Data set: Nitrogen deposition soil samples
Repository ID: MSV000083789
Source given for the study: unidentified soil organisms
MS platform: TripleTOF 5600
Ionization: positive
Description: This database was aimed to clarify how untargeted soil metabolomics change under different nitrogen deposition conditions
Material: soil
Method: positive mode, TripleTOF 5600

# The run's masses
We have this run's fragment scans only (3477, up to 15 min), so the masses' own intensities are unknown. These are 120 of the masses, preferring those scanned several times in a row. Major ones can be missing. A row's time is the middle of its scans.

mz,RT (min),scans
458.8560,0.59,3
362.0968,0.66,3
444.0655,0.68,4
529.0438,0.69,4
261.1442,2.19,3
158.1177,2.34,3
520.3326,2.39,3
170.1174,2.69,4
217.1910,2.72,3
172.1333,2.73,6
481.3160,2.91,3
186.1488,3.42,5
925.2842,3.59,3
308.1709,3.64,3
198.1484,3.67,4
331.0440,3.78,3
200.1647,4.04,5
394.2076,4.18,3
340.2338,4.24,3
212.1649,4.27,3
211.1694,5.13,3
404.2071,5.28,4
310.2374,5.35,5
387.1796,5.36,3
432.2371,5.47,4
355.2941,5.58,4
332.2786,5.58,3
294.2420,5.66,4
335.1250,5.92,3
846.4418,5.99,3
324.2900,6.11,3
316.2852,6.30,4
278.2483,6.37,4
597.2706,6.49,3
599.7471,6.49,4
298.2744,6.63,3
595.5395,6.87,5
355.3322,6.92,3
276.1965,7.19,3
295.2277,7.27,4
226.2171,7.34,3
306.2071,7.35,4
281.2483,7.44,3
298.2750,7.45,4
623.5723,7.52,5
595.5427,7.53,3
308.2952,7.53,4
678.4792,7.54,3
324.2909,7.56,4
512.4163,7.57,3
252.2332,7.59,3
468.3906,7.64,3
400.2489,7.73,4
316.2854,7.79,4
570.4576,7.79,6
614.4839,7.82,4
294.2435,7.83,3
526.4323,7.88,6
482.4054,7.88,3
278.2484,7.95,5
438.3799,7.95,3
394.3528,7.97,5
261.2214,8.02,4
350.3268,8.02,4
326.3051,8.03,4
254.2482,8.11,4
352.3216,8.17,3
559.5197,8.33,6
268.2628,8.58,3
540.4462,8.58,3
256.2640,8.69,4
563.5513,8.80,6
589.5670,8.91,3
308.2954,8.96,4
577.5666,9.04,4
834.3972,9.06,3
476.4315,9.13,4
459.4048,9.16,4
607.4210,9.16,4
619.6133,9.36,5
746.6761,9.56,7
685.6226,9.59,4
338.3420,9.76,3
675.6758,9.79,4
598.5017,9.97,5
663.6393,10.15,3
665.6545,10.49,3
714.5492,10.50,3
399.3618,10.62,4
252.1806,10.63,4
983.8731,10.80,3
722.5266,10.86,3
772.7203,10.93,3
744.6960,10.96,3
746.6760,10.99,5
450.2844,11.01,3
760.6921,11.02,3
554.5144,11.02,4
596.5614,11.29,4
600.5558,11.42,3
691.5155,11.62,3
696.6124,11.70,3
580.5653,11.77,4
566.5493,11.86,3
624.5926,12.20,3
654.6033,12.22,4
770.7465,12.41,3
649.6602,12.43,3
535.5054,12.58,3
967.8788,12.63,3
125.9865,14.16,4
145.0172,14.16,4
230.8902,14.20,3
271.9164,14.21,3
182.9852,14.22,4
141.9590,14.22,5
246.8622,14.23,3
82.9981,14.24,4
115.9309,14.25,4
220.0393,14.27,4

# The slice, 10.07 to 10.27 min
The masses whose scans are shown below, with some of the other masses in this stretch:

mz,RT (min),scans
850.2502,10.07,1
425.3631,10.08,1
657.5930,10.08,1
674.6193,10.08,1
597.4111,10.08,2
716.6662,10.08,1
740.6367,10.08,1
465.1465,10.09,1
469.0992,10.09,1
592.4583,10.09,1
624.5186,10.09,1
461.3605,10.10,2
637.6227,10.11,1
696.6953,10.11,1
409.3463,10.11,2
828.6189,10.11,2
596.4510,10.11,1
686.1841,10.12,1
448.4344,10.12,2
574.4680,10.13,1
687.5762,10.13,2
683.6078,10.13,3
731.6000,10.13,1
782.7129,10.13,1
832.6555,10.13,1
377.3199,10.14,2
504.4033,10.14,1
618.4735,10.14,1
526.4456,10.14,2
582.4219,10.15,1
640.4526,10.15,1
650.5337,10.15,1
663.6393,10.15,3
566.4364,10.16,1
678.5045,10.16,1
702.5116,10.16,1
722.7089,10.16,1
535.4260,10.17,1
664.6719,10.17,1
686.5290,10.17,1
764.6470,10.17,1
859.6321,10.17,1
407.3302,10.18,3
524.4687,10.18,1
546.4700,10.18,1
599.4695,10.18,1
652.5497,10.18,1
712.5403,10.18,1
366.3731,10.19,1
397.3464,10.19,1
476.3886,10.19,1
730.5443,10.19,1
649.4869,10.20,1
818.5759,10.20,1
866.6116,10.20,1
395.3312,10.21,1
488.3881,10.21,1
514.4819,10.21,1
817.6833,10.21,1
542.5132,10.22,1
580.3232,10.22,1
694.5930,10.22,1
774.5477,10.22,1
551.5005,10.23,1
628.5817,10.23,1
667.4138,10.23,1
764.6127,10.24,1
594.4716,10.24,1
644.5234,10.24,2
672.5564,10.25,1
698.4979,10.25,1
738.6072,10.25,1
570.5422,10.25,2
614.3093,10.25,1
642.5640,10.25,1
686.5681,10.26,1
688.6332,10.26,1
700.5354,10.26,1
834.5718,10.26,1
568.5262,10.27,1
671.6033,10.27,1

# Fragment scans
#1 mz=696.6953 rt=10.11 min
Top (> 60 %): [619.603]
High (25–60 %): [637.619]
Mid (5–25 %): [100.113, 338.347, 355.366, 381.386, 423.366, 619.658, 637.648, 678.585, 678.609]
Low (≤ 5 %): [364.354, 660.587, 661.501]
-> Likely inorganic or metal-containing ion.

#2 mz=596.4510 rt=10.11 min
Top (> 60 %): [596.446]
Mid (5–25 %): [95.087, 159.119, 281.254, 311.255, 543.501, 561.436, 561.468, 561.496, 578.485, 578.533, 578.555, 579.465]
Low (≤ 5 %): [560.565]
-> Tentative composition C32H63NNaO7+. This ion alone may not settle the call.

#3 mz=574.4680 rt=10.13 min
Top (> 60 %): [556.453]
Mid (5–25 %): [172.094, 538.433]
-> Ion C32H64NO7+, likely [M+H]+ of C32H63NO7; structure open. This scan alone may not settle the call.
Peak formulas, by exact mass: 556.453: C32H62NO6+

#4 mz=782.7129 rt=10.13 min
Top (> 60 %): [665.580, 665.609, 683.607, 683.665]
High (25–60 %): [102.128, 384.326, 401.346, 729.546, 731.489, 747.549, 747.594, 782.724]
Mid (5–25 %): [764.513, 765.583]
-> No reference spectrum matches. Formula: undetermined. Fragments with one fitting formula: 102.128 C6H16N+.

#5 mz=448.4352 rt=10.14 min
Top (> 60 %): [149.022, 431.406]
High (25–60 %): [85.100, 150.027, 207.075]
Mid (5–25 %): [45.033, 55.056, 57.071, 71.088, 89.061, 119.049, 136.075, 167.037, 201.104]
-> Ion C26H58NO4+, likely [M+NH4]+ of C26H54O4; structure open.

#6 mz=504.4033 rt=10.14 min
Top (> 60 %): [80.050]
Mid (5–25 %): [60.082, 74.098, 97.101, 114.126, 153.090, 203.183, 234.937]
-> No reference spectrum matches. Formula: undetermined. Fragments with one fitting formula: 97.101 C7H13+, 80.050 C5H6N+, 74.098 C4H12N+, 60.082 C3H10N+.

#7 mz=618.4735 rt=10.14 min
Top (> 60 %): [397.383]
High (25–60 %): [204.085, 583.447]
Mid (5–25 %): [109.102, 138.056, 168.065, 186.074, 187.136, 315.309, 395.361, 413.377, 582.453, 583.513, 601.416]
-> Tentative composition C37H64NO6+.
Peak formulas, by exact mass: 582.453: C37H60NO4+ | 413.377: C29H49O+ | 397.383: C29H49+ | 168.065: C8H10NO3+ | 138.056: C7H8NO2+ | 109.102: C8H13+

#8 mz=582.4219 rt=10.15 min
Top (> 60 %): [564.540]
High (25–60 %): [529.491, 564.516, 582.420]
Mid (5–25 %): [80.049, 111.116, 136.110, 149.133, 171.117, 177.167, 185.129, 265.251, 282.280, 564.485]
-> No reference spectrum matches. Formula: undetermined. Fragments with one fitting formula: 149.133 C11H17+, 111.116 C8H15+.

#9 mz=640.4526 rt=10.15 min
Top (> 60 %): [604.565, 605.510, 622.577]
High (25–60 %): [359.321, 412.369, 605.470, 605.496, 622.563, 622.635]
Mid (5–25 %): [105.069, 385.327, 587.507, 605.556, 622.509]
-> Tentative composition C37H63NNaO6+. This ion alone may not settle the call.

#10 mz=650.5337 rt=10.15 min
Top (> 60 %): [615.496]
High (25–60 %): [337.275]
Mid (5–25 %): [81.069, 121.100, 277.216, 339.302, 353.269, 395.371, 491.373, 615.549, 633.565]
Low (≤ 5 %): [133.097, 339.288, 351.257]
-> Tentative composition C39H72NO6+.
Peak formulas, by exact mass: 615.496: C39H67O5+ | 491.373: C30H51O5+ | 353.269: C21H37O4+ | 339.302: C25H39+ | 339.288: C21H39O3+ | 337.275: C21H37O3+ | 277.216: C18H29O2+ | 121.100: C9H13+ | 81.069: C6H9+

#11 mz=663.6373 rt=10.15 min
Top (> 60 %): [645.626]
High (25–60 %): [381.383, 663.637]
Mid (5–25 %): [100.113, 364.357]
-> Ion C42H83N2O3+, likely [M+H]+ of C42H82N2O3; structure open. Class: Fatty Acyls.
Peak formulas, by exact mass: 663.637: precursor | 645.626: C42H81N2O2+ | 381.383: C24H49N2O+ | 364.357: C24H46NO+ | 100.113: C6H14N+
Possible structures (probability): CCCCCCC(O)CCCCCCCCCCC(=O)NCCCCCCNC(=O)CCCCCCCCCCC(O)CCCCCC as [M+H-H2O]+: 6% | CCCCCCCCC=CCCCCCCCC(=O)NCCCCCCNC(=O)CCCCCCCCCCC(O)CCCCCC as [M+H]+ (in silico): 6% | other: 88%

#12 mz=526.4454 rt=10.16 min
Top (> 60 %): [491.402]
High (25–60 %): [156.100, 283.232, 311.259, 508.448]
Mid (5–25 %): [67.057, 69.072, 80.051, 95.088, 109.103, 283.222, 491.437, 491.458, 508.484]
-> Tentative composition C31H60NO5+.

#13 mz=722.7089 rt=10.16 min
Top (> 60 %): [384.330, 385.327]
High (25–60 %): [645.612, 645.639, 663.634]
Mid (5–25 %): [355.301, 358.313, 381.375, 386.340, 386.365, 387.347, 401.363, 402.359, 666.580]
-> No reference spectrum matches. Formula: undetermined. Losses from the precursor: C3H9N to 663.634.

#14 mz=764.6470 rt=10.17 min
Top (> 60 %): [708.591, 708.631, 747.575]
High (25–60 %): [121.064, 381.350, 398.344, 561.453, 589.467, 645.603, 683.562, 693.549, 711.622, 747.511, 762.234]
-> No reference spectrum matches. Formula: undetermined.

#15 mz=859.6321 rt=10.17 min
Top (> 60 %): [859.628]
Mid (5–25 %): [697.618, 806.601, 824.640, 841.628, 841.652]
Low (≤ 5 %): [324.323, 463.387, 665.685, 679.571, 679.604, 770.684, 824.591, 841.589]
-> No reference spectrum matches. Formula: undetermined. Losses from the precursor: H2O to 841.628, H2O + NH3 to 824.591, C6H12O6 to 679.571.

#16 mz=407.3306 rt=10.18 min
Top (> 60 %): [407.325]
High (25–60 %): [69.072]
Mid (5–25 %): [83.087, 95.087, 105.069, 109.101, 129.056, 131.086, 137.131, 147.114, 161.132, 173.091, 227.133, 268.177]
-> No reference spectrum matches. Formula: undetermined. Fragments with one fitting formula: 109.101 C8H13+, 95.087 C7H11+, 83.087 C6H11+.

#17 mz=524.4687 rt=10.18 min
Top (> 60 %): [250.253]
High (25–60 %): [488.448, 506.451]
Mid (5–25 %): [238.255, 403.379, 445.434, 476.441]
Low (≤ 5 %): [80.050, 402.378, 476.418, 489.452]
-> A weak lead: Cer 32:2;O3, C32H61NO4, [M+H]+.
Peak formulas, by exact mass: 488.448: C32H58NO2+ | 403.379: C24H51O4+ | 250.253: C17H32N+ | 238.255: C16H32N+ | 80.050: C5H6N+

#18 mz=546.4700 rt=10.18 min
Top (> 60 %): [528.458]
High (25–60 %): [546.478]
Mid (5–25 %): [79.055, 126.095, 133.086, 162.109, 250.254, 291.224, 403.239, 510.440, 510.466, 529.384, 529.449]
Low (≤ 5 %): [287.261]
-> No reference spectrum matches. Formula candidates: C31H64NO6+, score 0.89. Top candidate: [M+H]+ of C31H63NO6. If C31H64NO6+: assigned ions: 529.449 C31H61O6+, 528.458 C31H62NO5+, 250.254 C17H32N+, 79.055 C6H7+. Losses from the precursor: H2O to 528.458.

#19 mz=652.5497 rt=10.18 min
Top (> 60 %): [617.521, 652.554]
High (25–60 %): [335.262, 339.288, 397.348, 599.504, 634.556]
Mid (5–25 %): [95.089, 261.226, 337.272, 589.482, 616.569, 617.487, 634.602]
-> Tentative composition C39H74NO6+.

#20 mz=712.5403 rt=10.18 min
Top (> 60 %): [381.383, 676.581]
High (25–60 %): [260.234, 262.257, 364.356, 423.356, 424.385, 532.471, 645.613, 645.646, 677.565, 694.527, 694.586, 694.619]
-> Tentative composition C40H74NO9+. This scan alone may not settle the call.

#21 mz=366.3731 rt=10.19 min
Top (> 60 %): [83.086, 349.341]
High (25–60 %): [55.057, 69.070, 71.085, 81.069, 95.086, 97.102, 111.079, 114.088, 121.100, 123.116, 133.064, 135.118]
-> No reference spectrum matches. Formula: undetermined. Fragments with one fitting formula: 135.118 C10H15+, 97.102 C7H13+, 95.086 C7H11+, 83.086 C6H11+, 71.085 C5H11+, 69.070 C5H9+.

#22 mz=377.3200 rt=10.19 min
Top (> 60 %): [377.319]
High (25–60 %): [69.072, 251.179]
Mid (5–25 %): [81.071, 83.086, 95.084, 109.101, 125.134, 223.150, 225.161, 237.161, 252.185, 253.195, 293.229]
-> Ion C28H41+, likely [M+H-2H2O]+ of C28H44O2; structure open.
Peak formulas, by exact mass: 377.319: precursor | 293.229: C22H29+ | 253.195: C19H25+ | 251.179: C19H23+ | 223.150: C17H19+ | 109.101: C8H13+ | 95.084: C7H11+ | 83.086: C6H11+ | 81.071: C6H9+
Possible structures for C28H44O2 [M+H-2H2O]+ (probability): 5,6-Epoxyergosterol, CC(C)C(C)C=CC(C)C1CCC2C3=CC4OC45CC(O)CCC5(C)C3CCC21C: 10% | CC(C)C(C)C=CC(C)C1CCC2C3=CCC4(O)CC(O)CCC4(C)C3=CCC21C (in silico): 4% | CC(C)C(C)C=CC(C)C1CCC2C3=CC(O)C4=CC(O)CCC4(C)C3CCC21C (in silico): 4% | other: 82%

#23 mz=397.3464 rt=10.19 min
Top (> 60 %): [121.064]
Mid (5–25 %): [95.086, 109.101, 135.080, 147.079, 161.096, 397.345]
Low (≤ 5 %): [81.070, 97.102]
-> Ion C28H45O+, likely [M+H]+ of C28H44O; structure open.
Peak formulas, by exact mass: 397.345: precursor | 161.096: C11H13O+ | 147.079: C10H11O+ | 135.080: C9H11O+ | 121.064: C8H9O+ | 109.101: C8H13+ | 97.102: C7H13+ | 95.086: C7H11+ | 81.070: C6H9+
Possible structures for C28H44O [M+H]+ (probability): CC(C)C(C)CCC(C)C1CCC2C3CCC4=CC(=O)C=CC4(C)C3CCC12C (in silico): 10% | CCC(CCC(C)C1CCC2C1CCC1C2CCC2=CC(=O)C=CC21C)C(C)C: 6% | other: 84%

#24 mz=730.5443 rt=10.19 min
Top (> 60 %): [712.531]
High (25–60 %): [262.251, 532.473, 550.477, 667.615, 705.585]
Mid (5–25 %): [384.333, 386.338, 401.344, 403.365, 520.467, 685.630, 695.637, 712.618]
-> Ion C40H76NO10+, likely [M+H]+ of C40H75NO10; structure open.
Peak formulas, by exact mass: 712.531: C40H74NO9+ | 532.473: C34H62NO3+ | 401.344: C27H45O2+ | 262.251: C18H32N+
Possible structures for C40H75NO10 [M+H]+ (probability): CCCCCC=CCCCCCC=CCC(O)C(COC1OC(OCO)C(O)C(O)C1O)NC(=O)C(O)CCCCCCCCCCCCCC: 5% | other: 95%

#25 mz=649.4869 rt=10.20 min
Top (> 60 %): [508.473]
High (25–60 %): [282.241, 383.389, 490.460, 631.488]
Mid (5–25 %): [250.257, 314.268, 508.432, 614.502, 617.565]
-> Tentative composition C40H66NaO5+. This ion alone may not settle the call.

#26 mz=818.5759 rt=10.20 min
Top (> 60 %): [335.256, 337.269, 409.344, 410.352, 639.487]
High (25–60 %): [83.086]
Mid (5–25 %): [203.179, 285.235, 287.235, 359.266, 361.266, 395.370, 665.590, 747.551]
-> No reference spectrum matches. Formula: undetermined. Fragments with one fitting formula: 83.086 C6H11+.

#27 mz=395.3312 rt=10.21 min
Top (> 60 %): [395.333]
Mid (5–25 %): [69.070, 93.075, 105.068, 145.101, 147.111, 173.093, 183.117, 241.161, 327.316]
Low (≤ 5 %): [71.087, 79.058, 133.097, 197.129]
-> Tentative composition C28H43O+.

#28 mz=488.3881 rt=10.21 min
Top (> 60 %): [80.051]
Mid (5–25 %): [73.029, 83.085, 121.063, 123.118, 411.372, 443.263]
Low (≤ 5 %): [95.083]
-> Tentative composition C34H50NO+.
Peak formulas, by exact mass: 123.118: C9H15+ | 83.085: C6H11+ | 80.051: C5H6N+

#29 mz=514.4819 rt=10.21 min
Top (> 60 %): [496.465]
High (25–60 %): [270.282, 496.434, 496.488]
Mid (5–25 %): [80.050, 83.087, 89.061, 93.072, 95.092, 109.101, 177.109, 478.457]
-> Tentative composition C31H64NO4+.

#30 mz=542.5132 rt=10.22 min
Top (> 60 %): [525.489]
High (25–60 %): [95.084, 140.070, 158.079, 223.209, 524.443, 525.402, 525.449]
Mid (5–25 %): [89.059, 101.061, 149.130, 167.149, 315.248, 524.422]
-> Tentative composition C33H68NO4+.

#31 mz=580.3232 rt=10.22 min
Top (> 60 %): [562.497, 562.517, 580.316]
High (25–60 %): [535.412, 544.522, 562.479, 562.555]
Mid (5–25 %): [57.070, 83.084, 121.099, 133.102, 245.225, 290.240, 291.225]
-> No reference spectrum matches. Formula: undetermined. Fragments with one fitting formula: 133.102 C10H13+, 83.084 C6H11+, 57.070 C4H9+.

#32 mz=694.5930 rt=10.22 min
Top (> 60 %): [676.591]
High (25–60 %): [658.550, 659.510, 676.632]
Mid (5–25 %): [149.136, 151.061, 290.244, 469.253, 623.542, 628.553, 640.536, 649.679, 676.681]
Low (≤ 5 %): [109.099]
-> Tentative composition C42H80NO6+. This scan alone may not settle the call.
Peak formulas, by exact mass: 676.591: C42H78NO5+ | 628.553: C37H74NO6+ | 623.542: C42H71O3+ | 151.061: C5H11O5+
Possible structures for C42H79NO6 [M+H]+ (probability): 24-(17-carboxyheptadecanoylamino)-18-oxotetracosanoic acid, O=C(O)CCCCCCCCCCCCCCCCC(=O)CCCCCCNC(=O)CCCCCCCCCCCCCCCCC(=O)O: 10% | other: 90%

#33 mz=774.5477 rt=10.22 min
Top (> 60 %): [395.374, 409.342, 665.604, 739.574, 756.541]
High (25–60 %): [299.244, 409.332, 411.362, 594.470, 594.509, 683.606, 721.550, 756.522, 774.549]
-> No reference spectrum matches. Formula: undetermined. Losses from the precursor: H2O to 756.541.

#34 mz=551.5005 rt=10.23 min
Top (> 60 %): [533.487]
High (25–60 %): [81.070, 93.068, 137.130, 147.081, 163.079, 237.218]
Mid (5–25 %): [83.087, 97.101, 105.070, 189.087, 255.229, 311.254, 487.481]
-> Tentative composition C35H67O4+. This ion alone may not settle the call.

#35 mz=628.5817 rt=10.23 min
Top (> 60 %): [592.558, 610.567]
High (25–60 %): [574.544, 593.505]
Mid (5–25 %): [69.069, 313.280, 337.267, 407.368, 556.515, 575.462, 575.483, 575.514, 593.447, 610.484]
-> Tentative composition C38H78NO5+. This scan alone may not settle the call.

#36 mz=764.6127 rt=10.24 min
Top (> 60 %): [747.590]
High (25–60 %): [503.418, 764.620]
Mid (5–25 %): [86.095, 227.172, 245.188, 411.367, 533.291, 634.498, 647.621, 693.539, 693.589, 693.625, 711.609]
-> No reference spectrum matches. Formula: undetermined. Losses from the precursor: NH3 to 747.590. Fragments with one fitting formula: 86.095 C5H12N+.

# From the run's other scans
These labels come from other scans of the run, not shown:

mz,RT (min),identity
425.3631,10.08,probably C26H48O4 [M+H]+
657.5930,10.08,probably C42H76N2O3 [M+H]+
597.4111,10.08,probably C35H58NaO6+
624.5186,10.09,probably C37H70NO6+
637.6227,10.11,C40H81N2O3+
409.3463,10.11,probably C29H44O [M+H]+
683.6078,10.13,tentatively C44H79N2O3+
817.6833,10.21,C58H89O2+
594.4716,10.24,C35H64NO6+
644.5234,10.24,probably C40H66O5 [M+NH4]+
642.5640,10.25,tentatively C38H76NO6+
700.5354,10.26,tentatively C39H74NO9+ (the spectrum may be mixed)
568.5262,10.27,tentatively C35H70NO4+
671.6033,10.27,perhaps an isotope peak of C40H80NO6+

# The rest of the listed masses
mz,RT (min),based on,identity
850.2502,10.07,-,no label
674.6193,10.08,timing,probably [M+NH4]+ of the molecule that gives 657.5930 (C42H76N2O3)
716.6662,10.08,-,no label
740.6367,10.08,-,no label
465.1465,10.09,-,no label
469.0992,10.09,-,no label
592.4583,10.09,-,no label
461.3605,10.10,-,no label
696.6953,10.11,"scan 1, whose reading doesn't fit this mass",no label
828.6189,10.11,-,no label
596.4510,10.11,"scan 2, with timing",probably [M+Na]+ of the molecule that gives 574.4680 (C32H63NO7)
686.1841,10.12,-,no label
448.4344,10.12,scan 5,probably C26H54O4 [M+NH4]+
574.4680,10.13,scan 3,probably C32H63NO7 [M+H]+
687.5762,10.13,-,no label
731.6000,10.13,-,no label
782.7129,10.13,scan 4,no label
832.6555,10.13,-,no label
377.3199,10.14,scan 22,probably C28H44O2 [M+H-2H2O]+
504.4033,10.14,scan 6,no label
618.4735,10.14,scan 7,tentatively C37H64NO6+
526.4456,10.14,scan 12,tentatively C31H60NO5+
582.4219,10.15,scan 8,no label
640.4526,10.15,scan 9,tentatively C37H63NNaO6+
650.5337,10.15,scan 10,tentatively C39H72NO6+
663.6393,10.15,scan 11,probably C42H82N2O3 [M+H]+
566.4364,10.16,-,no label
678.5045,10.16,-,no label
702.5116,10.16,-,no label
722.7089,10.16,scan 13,no label
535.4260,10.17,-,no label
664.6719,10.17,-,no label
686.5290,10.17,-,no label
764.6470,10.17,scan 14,no label
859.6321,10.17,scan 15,no label
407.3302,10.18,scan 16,no label
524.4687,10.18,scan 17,"tentatively Cer 32:2;O3, C32H61NO4 [M+H]+"
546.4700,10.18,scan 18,no label
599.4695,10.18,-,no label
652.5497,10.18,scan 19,tentatively C39H74NO6+
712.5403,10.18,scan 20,tentatively C40H74NO9+
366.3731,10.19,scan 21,no label
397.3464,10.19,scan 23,probably C28H44O [M+H]+
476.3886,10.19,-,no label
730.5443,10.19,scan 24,probably C40H75NO10 [M+H]+
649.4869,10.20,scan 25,tentatively C40H66NaO5+
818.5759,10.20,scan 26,no label
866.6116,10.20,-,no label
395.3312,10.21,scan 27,tentatively C28H43O+
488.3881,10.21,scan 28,tentatively C34H50NO+
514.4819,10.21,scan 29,tentatively C31H64NO4+
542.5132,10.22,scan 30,tentatively C33H68NO4+
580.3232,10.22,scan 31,no label
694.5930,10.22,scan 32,tentatively C42H80NO6+
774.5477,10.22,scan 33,no label
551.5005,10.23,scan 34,tentatively C35H67O4+
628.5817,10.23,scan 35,tentatively C38H78NO5+
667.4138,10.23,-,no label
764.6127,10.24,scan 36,no label
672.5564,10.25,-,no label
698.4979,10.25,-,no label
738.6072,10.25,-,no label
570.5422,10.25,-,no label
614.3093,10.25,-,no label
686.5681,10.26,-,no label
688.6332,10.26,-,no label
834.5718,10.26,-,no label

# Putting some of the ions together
- At 10.08 min, 2 masses probably come from one molecule, C42H76N2O3: 657.5930 [M+H]+ and 674.6193 [M+NH4]+.
- At 10.13 min, 2 masses probably come from one molecule, C32H63NO7: 574.4680 [M+H]+ and 596.4510 [M+Na]+.